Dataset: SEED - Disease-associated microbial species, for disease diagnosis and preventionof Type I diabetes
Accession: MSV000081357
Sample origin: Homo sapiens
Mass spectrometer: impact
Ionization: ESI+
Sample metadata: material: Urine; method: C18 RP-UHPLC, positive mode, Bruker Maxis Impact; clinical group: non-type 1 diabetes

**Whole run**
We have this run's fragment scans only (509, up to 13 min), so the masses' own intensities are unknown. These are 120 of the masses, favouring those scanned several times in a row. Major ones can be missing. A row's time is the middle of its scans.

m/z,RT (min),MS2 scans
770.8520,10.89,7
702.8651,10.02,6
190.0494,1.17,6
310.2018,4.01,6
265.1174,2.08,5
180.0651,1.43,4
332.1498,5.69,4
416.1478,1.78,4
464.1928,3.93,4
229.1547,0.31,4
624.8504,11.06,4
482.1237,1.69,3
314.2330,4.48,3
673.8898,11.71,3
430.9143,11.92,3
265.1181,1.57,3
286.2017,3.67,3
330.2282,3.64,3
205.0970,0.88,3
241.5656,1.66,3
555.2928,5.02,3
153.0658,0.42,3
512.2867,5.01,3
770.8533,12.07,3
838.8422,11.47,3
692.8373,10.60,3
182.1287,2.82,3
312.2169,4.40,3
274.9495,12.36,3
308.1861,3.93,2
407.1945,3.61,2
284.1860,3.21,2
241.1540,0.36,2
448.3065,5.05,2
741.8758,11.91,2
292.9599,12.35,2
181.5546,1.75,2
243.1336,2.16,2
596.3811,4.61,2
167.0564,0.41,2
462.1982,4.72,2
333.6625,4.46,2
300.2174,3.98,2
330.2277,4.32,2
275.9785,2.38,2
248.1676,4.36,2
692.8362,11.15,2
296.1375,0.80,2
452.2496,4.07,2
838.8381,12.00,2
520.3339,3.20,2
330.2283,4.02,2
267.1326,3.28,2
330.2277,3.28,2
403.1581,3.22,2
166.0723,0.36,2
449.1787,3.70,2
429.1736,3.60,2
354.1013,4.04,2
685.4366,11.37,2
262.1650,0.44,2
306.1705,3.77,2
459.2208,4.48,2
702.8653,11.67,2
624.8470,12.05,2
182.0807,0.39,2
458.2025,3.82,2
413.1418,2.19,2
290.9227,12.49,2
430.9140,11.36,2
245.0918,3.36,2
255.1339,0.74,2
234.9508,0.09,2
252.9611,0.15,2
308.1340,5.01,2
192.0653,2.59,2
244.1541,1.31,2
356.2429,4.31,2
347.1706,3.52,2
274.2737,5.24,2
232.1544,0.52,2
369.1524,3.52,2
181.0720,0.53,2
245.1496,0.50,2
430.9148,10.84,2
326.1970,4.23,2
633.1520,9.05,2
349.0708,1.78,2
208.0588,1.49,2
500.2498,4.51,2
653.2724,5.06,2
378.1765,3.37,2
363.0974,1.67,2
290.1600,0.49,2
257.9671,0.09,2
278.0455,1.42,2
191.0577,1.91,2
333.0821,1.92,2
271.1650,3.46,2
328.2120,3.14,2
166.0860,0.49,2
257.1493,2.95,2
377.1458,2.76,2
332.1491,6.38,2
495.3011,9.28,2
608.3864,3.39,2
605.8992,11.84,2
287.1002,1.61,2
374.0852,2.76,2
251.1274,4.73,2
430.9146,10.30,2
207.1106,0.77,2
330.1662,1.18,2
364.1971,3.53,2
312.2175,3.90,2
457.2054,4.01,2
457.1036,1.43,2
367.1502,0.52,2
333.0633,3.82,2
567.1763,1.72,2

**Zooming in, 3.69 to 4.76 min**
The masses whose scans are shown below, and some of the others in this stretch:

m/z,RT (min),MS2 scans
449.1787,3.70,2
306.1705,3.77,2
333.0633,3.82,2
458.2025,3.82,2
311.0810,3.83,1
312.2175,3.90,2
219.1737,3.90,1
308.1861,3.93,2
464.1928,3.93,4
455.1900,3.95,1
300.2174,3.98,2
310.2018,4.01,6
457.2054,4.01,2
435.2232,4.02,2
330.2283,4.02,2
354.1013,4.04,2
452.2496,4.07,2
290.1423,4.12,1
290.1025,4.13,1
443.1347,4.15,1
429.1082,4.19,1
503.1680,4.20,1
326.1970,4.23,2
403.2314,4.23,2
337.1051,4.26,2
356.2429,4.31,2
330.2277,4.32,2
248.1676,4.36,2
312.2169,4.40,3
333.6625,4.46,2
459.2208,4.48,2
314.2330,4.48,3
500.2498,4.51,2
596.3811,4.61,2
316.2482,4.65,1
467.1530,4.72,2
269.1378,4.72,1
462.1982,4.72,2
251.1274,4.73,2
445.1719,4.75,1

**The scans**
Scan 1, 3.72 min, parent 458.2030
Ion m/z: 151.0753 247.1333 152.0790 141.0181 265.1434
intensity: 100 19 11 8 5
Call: Likely formula C21H28O10 ([M+NH4]+, ion C21H32NO10+). Likely class: Organooxygen compounds.
Assigned peaks: m/z 265.1434 C15H21O4+ loss of C6H11NO6; m/z 247.1333 C15H19O3+; m/z 151.0753 C9H11O2+; m/z 141.0181 C6H5O4+
Ranked candidates for C21H28O10 [M+NH4]+: gamma-CEHC glucuronide, Cc1c(OC2OC(C(=O)O)C(O)C(O)C2O)cc2c(c1C)OC(C)(CCC(=O)O)CC2 (45%); not listed (55%)

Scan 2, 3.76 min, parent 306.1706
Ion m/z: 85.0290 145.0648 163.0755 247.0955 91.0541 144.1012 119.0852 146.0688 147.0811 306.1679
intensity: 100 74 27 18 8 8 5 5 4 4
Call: Composition C17H24NO4+; not identified further.
Assigned peaks: m/z 306.1679 precursor; m/z 247.0955 C14H15O4+ loss of C3H9N; m/z 163.0755 C10H11O2+ loss of C7H13NO2; m/z 147.0811 C10H11O+ loss of C7H13NO3; m/z 145.0648 C10H9O+ loss of C7H15NO3; m/z 144.1012 C7H14NO2+ loss of C10H10O2; m/z 119.0852 C9H11+ loss of C8H13NO4; m/z 91.0541 C7H7+; m/z 85.0290 C4H5O2+

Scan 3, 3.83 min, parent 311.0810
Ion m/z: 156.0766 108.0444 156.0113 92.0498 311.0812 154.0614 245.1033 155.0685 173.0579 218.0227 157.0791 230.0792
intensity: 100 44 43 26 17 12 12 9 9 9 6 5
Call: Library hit: Sulfadimethoxine; C12H14N4O4S; [M+H]+; Nc1ccc(S(=O)(=O)Nc2cc(OC)nc(OC)n2)cc1. Could also be Sulfadoxine (COc1ncnc(NS(=O)(=O)c2ccc(N)cc2)c1OC).
Assigned peaks: m/z 311.0812 precursor; m/z 245.1033 C12H13N4O2+ loss of H2O2S; m/z 218.0227 C6H8N3O4S+ loss of C6H7N; m/z 156.0766 C6H10N3O2+ loss of C6H5NO2S; m/z 156.0113 C6H6NO2S+ loss of C6H9N3O2; m/z 154.0614 C6H8N3O2+ loss of C6H7NO2S; m/z 108.0444 C6H6NO+; m/z 92.0498 C6H6N+

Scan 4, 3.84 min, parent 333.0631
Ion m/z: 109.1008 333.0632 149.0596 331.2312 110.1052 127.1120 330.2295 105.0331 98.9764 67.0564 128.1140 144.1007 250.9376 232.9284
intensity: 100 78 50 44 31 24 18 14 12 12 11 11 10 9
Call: Elutes with scan 3, and together they fit one molecule, C12H14N4O4S, as [M+H]+ there and [M+Na]+ here. Going by this scan only: Reads as inorganic or metal-containing ion. A better scan would help confirm this.

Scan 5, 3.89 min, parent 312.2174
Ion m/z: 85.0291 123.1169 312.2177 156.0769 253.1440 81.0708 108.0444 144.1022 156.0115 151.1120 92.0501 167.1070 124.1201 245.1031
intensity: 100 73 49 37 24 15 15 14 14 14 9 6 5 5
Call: Level 3: CAR 10:2 | C17H29NO4 | [M+H]+. The chain is known only by its carbons and double bonds.
Assigned peaks: m/z 312.2177 precursor; m/z 253.1440 C14H21O4+ loss of C3H9N; m/z 167.1070 C10H15O2+ loss of C7H15NO2; m/z 151.1120 C10H15O+ loss of C7H15NO3; m/z 144.1022 C7H14NO2+ loss of C10H16O2; m/z 123.1169 C9H15+ loss of C8H15NO4; m/z 108.0444 C6H6NO+; m/z 92.0501 C6H6N+; m/z 85.0291 C4H5O2+; m/z 81.0708 C6H9+

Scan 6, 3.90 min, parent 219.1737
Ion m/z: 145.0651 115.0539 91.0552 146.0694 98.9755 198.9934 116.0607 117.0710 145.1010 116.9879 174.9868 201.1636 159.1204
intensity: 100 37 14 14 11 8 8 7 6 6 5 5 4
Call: Ion formula probably C15H23O+. Much of the strong signal is not assigned to this ion.

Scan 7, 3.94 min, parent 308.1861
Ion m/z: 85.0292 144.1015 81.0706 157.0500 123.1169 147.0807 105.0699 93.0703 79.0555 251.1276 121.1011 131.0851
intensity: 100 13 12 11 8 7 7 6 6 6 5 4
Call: A weak lead: CAR 10:4, C17H25NO4, [M+H]+.
Assigned peaks: m/z 251.1276 C14H19O4+ loss of C3H7N; m/z 157.0500 C7H9O4+ loss of C10H17N; m/z 147.0807 C10H11O+ loss of C7H15NO3; m/z 144.1015 C7H14NO2+ loss of C10H12O2; m/z 131.0851 C10H11+ loss of C7H15NO4; m/z 123.1169 C9H15+ loss of C8H11NO4; m/z 121.1011 C9H13+ loss of C8H13NO4; m/z 105.0699 C8H9+; m/z 93.0703 C7H9+; m/z 85.0292 C4H5O2+; m/z 81.0706 C6H9+

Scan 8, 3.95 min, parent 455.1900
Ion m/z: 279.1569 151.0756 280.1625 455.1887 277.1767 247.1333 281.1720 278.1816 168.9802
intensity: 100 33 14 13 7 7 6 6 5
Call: Ion formula probably C20H32NaO10+. A better scan would help confirm this.
Assigned peaks: m/z 455.1887 precursor; m/z 281.1720 C14H26NaO4+ loss of C6H6O6; m/z 279.1569 C14H24NaO4+ loss of C6H8O6; m/z 277.1767 C15H26NaO3+ loss of C5H6O7; m/z 247.1333 C15H19O3+; m/z 151.0756 C9H11O2+

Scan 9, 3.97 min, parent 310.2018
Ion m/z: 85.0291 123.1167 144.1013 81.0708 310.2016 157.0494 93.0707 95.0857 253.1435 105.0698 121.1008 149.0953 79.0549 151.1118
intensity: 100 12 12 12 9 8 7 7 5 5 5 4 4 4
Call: Level 3: CAR 10:3 | C17H27NO4 | [M+H]+.
Assigned peaks: m/z 310.2016 precursor; m/z 253.1435 C14H21O4+ loss of C3H7N; m/z 157.0494 C7H9O4+ loss of C10H19N; m/z 151.1118 C10H15O+ loss of C7H13NO3; m/z 149.0953 C10H13O+ loss of C7H15NO3; m/z 144.1013 C7H14NO2+ loss of C10H14O2; m/z 123.1167 C9H15+ loss of C8H13NO4; m/z 121.1008 C9H13+ loss of C8H15NO4; m/z 105.0698 C8H9+; m/z 95.0857 C7H11+; m/z 93.0707 C7H9+; m/z 85.0291 C4H5O2+; m/z 81.0708 C6H9+; m/z 79.0549 C6H7+

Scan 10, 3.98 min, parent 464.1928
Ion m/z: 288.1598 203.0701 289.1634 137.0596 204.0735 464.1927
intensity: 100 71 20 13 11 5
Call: Likely formula C23H29NO9 ([M+H]+, ion C23H30NO9+).
Assigned peaks: m/z 464.1927 precursor; m/z 288.1598 C17H22NO3+ loss of C6H8O6; m/z 203.0701 C12H11O3+; m/z 137.0596 C8H9O2+
Ranked candidates for C23H29NO9 [M+H]+: COc1cc(C=CC=CC(=O)N2CCCCC2)ccc1OC1OC(C(=O)O)C(O)C(O)C1O (in silico) (21%); COc1ccc(C=CC=CC(=O)N2CCCCC2)cc1OC1OC(C(=O)O)C(O)C(O)C1O (in silico) (3%); not listed (76%)

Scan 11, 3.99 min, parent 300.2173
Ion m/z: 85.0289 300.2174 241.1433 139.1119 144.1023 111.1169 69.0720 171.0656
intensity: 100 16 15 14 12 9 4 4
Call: [M+H]+ of CAR 9:1, C16H29NO4 (rule-based lipid annotation).
Assigned peaks: m/z 300.2174 precursor; m/z 241.1433 C13H21O4+ loss of C3H9N; m/z 171.0656 C8H11O4+ loss of C8H19N; m/z 144.1023 C7H14NO2+ loss of C9H16O2; m/z 139.1119 C9H15O+ loss of C7H15NO3; m/z 111.1169 C8H15+ loss of C8H15NO4; m/z 85.0289 C4H5O2+

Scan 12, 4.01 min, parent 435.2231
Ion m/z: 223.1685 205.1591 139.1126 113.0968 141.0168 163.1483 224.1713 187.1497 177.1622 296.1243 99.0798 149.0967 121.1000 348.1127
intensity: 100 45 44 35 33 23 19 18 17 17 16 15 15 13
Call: Ion formula probably C20H35O10+.
Assigned peaks: m/z 223.1685 C14H23O2+; m/z 205.1591 C14H21O+; m/z 163.1483 C12H19+; m/z 149.0967 C10H13O+; m/z 139.1126 C9H15O+; m/z 113.0968 C7H13O+; m/z 99.0798 C6H11O+

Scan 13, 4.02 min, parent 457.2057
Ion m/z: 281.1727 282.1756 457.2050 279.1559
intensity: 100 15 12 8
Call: Likely formula C20H34O10 ([M+Na]+, ion C20H34NaO10+). This ion alone may not settle the call.
Assigned peaks: m/z 457.2050 precursor; m/z 281.1727 C14H26NaO4+ loss of C6H8O6; m/z 279.1559 C14H24NaO4+ loss of C6H10O6

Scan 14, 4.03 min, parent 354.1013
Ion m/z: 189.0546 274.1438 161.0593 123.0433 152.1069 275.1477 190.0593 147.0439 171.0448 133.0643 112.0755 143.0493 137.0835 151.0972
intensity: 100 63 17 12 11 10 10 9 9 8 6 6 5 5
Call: Likely formula C16H19NO6S ([M+H]+, ion C16H20NO6S+).
Assigned peaks: m/z 274.1438 C16H20NO3+ loss of SO3; m/z 189.0546 C11H9O3+ loss of C5H11NO3S; m/z 171.0448 C11H7O2+ loss of C5H13NO4S; m/z 161.0593 C10H9O2+ loss of C6H11NO4S; m/z 152.1069 C9H14NO+; m/z 151.0972 C6H15O4+; m/z 147.0439 C9H7O2+; m/z 143.0493 C10H7O+; m/z 133.0643 C9H9O+; m/z 123.0433 C7H7O2+; m/z 112.0755 C6H10NO+
Ranked candidates for C16H19NO6S [M+H]+: O=C(C=CC=Cc1ccc(O)c(OS(=O)(=O)O)c1)N1CCCCC1 (in silico) (8%); O=C(C=CC=Cc1ccc(OS(=O)(=O)O)c(O)c1)N1CCCCC1 (in silico) (7%); not listed (85%)

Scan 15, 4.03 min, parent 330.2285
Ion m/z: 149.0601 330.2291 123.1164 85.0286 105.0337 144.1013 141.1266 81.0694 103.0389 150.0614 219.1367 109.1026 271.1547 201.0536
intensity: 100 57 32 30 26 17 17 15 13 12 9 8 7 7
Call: A weak lead: CAR 10:1;O, C17H31NO5, [M+H]+.
Assigned peaks: m/z 330.2291 precursor; m/z 271.1547 C14H23O5+ loss of C3H9N; m/z 219.1367 C14H19O2+; m/z 149.0601 C9H9O2+; m/z 144.1013 C7H14NO2+ loss of C10H18O3; m/z 141.1266 C9H17O+ loss of C8H15NO4; m/z 123.1164 C9H15+; m/z 105.0337 C7H5O+; m/z 103.0389 C4H7O3+; m/z 85.0286 C4H5O2+; m/z 81.0694 C6H9+

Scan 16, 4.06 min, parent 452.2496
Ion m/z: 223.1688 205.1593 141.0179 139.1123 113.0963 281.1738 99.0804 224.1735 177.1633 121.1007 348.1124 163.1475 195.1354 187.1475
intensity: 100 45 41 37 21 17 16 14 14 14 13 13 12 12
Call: Comes out with scan 13, and together they fit one molecule, C20H34O10, as [M+Na]+ there and [M+NH4]+ here. That would make the ion C20H38NO10+.
Assigned peaks: m/z 223.1688 C14H23O2+; m/z 205.1593 C14H21O+; m/z 187.1475 C14H19+; m/z 177.1633 C13H21+; m/z 163.1475 C12H19+; m/z 141.0179 C6H5O4+; m/z 139.1123 C9H15O+; m/z 121.1007 C9H13+; m/z 113.0963 C7H13O+; m/z 99.0804 C6H11O+

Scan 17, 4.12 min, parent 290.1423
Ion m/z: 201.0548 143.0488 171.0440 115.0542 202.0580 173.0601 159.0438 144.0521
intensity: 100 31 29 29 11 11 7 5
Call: Ion formula probably C13H24NO4S+. A better scan would help confirm this. Much of the strong signal is not assigned to this ion.

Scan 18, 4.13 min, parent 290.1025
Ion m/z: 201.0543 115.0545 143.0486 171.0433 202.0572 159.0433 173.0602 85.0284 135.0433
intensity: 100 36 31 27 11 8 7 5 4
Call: Composition C15H16NO5+; not identified further. Likely class: Carboxylic acids and derivatives.
Assigned peaks: m/z 201.0543 C12H9O3+ loss of C3H7NO2; m/z 173.0602 C11H9O2+ loss of C4H7NO3; m/z 171.0433 C11H7O2+ loss of C4H9NO3; m/z 159.0433 C10H7O2+ loss of C5H9NO3; m/z 143.0486 C10H7O+ loss of C5H9NO4; m/z 135.0433 C8H7O2+ loss of C7H9NO3; m/z 115.0545 C9H7+ loss of C6H9NO5; m/z 85.0284 C4H5O2+

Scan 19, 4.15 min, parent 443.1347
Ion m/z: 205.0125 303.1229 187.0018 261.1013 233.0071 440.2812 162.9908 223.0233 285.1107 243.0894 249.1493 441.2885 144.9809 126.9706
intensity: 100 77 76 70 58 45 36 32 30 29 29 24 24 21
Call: No annotation.

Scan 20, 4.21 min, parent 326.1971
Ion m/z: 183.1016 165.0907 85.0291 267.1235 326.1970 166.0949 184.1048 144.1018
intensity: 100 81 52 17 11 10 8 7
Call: Lipid: CAR 10:3;O (C17H27NO5, [M+H]+).
Assigned peaks: m/z 326.1970 precursor; m/z 267.1235 C14H19O5+ loss of C3H9N; m/z 183.1016 C10H15O3+ loss of C7H13NO2; m/z 165.0907 C10H13O2+ loss of C7H15NO3; m/z 144.1018 C7H14NO2+ loss of C10H14O3; m/z 85.0291 C4H5O2+

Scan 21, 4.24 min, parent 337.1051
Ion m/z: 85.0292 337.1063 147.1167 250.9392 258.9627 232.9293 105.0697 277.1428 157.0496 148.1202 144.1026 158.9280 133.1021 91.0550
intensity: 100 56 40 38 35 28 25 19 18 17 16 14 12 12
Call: Tentatively Diethylene glycol dibenzoate, O=C(OCCOCCOC(=O)c1ccccc1)c1ccccc1 (C18H18O5, [M+Na]+). This ion alone may not settle the call.
Assigned peaks: m/z 337.1063 precursor; m/z 157.0496 C7H9O4+ loss of C11H9NaO; m/z 147.1167 C11H15+ loss of C7H3NaO5; m/z 133.1021 C10H13+; m/z 105.0697 C8H9+; m/z 91.0550 C7H7+; m/z 85.0292 C4H5O2+

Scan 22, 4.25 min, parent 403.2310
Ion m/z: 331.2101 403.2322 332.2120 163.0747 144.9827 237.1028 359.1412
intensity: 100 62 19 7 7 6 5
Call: Likely formula C18H36O8 ([M+Na]+, ion C18H36NaO8+).
Assigned peaks: m/z 403.2322 precursor; m/z 163.0747 C10H11O2+

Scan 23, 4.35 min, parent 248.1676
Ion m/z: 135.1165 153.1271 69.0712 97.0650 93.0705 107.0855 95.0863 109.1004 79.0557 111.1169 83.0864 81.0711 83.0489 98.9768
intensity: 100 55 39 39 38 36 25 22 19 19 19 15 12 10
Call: Composition C12H26NO2S+; not identified further. A better scan would help confirm this.
Assigned peaks: m/z 153.1271 C10H17O+; m/z 135.1165 C10H15+; m/z 111.1169 C8H15+ loss of C4H11NO2S; m/z 109.1004 C8H13+; m/z 107.0855 C8H11+; m/z 97.0650 C6H9O+; m/z 95.0863 C7H11+; m/z 93.0705 C7H9+; m/z 83.0864 C6H11+ loss of C6H15NO2S; m/z 83.0489 C5H7O+

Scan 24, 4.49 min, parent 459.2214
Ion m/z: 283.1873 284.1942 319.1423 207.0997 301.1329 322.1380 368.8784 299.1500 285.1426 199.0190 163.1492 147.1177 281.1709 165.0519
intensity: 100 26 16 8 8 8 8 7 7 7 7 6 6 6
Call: Likely formula C20H36O10 ([M+Na]+, ion C20H36NaO10+).
Assigned peaks: m/z 299.1500 C15H23O6+; m/z 283.1873 C14H28NaO4+ loss of C6H8O6; m/z 281.1709 C14H26NaO4+ loss of C6H10O6; m/z 207.0997 C10H16NaO3+; m/z 165.0519 C7H10NaO3+; m/z 163.1492 C12H19+; m/z 147.1177 C11H15+

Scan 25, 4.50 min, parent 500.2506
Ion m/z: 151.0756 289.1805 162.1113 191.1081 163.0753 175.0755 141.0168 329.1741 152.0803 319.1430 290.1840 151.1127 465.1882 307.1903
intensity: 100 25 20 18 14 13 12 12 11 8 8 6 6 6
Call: Likely formula C24H34O10 ([M+NH4]+, ion C24H38NO10+). A better scan would help confirm this.
Assigned peaks: m/z 307.1903 C18H27O4+ loss of C6H11NO6; m/z 289.1805 C18H25O3+; m/z 175.0755 C11H11O2+; m/z 163.0753 C10H11O2+; m/z 151.1127 C10H15O+; m/z 151.0756 C9H11O2+

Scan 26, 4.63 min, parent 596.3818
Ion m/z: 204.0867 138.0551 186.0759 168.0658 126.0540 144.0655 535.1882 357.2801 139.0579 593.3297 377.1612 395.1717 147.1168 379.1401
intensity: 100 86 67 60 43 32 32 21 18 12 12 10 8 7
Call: [M+H]+ of C32H53NO9; a weak lead is CC(=O)NC1C(OC2CC3C4CCC(C(C)CCC(=O)O)C4(C)CCC3C3(C)CCC(O)CC23)OC(CO)C(O)C1O or something close to it. Likely class: Steroids and steroid derivatives.
Assigned peaks: m/z 395.1717 C20H27O8+; m/z 357.2801 C24H37O2+; m/z 204.0867 C8H14NO5+; m/z 186.0759 C8H12NO4+; m/z 168.0658 C8H10NO3+; m/z 147.1168 C11H15+; m/z 144.0655 C6H10NO3+; m/z 138.0551 C7H8NO2+; m/z 126.0540 C6H8NO2+
Ranked candidates for C32H53NO9 [M+H]+: CC(=O)NC1C(OC2CC3C4CCC(C(C)CCC(=O)O)C4(C)CCC3C3(C)CCC(O)CC23)OC(CO)C(O)C1O (11%); CC(=O)NC1C(OC2CCC3(C)C(C2)CC(O)C2C3CCC3(C)C(C(C)CCC(=O)O)CCC23)OC(CO)C(O)C1O (8%); CC(=O)NC1C(OC2CC3CC(O)CCC3(C)C3CCC4(C)C(C(C)CCC(=O)O)CCC4C23)OC(CO)C(O)C1O (5%); CC(=O)NC1C(OC2CCC3(C)C(CCC4C3CC(O)C3(C)C(C(C)CCC(=O)O)CCC43)C2)OC(CO)C(O)C1O (5%); CC(=O)NC1C(OC2CCC3(C)C(C2)C(O)CC2C4CCC(C(C)CCC(=O)O)C4(C)CCC23)OC(CO)C(O)C1O (4%); not listed (67%)

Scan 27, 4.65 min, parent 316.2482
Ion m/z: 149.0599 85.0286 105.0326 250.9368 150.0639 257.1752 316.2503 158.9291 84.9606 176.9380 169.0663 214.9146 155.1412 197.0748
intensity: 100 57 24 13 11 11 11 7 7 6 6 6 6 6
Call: Composition C17H34NO4+; not identified further. Likely class: Fatty Acyls. A better scan would help confirm this.
Assigned peaks: m/z 316.2503 precursor; m/z 257.1752 C14H25O4+ loss of C3H9N; m/z 149.0599 C9H9O2+; m/z 105.0326 C7H5O+; m/z 85.0286 C4H5O2+

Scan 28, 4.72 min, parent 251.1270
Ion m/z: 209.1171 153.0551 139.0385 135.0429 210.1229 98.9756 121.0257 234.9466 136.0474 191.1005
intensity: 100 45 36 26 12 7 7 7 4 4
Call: Likely formula C14H18O4 ([M+H]+, ion C14H19O4+).
Assigned peaks: m/z 209.1171 C12H17O3+ loss of C2H2O; m/z 153.0551 C8H9O3+ loss of C6H10O; m/z 139.0385 C7H7O3+ loss of C7H12O

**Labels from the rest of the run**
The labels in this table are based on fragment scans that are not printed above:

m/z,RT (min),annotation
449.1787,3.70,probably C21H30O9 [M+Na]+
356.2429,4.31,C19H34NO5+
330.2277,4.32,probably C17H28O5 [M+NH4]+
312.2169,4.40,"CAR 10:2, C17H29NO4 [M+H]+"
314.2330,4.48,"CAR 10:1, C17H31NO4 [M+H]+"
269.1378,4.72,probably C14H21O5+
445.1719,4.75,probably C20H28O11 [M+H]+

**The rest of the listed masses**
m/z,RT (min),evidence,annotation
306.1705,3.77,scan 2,C17H24NO4+
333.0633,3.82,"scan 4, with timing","probably [M+Na]+ of the molecule that gives 311.0810 (putatively Sulfadimethoxine or an isomer), often an added standard"
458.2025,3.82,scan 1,probably C21H28O10 [M+NH4]+
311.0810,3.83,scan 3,"putatively Sulfadimethoxine or an isomer, C12H14N4O4S [M+H]+, often an added standard"
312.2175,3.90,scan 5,"CAR 10:2, C17H29NO4 [M+H]+"
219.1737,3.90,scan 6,tentatively C15H23O+ (the spectrum may be mixed)
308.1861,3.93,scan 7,"tentatively CAR 10:4, C17H25NO4 [M+H]+"
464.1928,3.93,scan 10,probably C23H29NO9 [M+H]+
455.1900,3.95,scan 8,tentatively C20H32NaO10+
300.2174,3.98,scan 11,"CAR 9:1, C16H29NO4 [M+H]+"
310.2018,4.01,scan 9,"CAR 10:3, C17H27NO4 [M+H]+"
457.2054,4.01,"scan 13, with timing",probably [M+Na]+ of the molecule that gives 452.2496 (C20H34O10)
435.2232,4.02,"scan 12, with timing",probably [M+H]+ of the molecule that gives 452.2496 (C20H34O10)
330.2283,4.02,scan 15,"tentatively CAR 10:1;O, C17H31NO5 [M+H]+"
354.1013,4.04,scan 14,probably C16H19NO6S [M+H]+
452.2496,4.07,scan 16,probably C20H34O10 [M+NH4]+
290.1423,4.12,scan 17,tentatively C13H24NO4S+ (the spectrum may be mixed)
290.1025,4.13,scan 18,C15H16NO5+
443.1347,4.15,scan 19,not assigned
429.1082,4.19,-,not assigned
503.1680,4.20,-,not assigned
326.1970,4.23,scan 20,"CAR 10:3;O, C17H27NO5 [M+H]+"
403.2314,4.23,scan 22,probably C18H36O8 [M+Na]+
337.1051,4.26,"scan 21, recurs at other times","tentatively Diethylene glycol dibenzoate, C18H18O5 [M+Na]+, usually a lab contaminant (perhaps background, or a peak's tail)"
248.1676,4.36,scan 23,probably C12H26NO2S+
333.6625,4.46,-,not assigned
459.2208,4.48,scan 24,probably C20H36O10 [M+Na]+
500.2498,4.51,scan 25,probably C24H34O10 [M+NH4]+
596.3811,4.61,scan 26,"tentatively CC(=O)NC1C(OC2CC3C4CCC(C(C)CCC(=O)O)C4(C)CCC3C3(C)CCC(O)CC23)OC(CO)C(O)C1O or an isomer, C32H53NO9 [M+H]+"
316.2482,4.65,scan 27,probably C17H34NO4+
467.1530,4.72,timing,probably [M+Na]+ of the molecule that gives 445.1719 (C20H28O11)
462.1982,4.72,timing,probably [M+NH4]+ of the molecule that gives 445.1719 (C20H28O11)
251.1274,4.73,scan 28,probably C14H18O4 [M+H]+

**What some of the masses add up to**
- At 3.83 min, 2 masses probably come from one molecule, putatively Sulfadimethoxine or an isomer (C12H14N4O4S), often an added standard: 311.0810 [M+H]+ and 333.0633 [M+Na]+.
- At 4.07 min, 3 masses probably come from one molecule, C20H34O10: 452.2496 [M+NH4]+, 435.2232 [M+H]+ and 457.2054 [M+Na]+.
- At 4.75 min, 3 masses probably come from one molecule, C20H28O11: 445.1719 [M+H]+, 467.1530 [M+Na]+ and 462.1982 [M+NH4]+.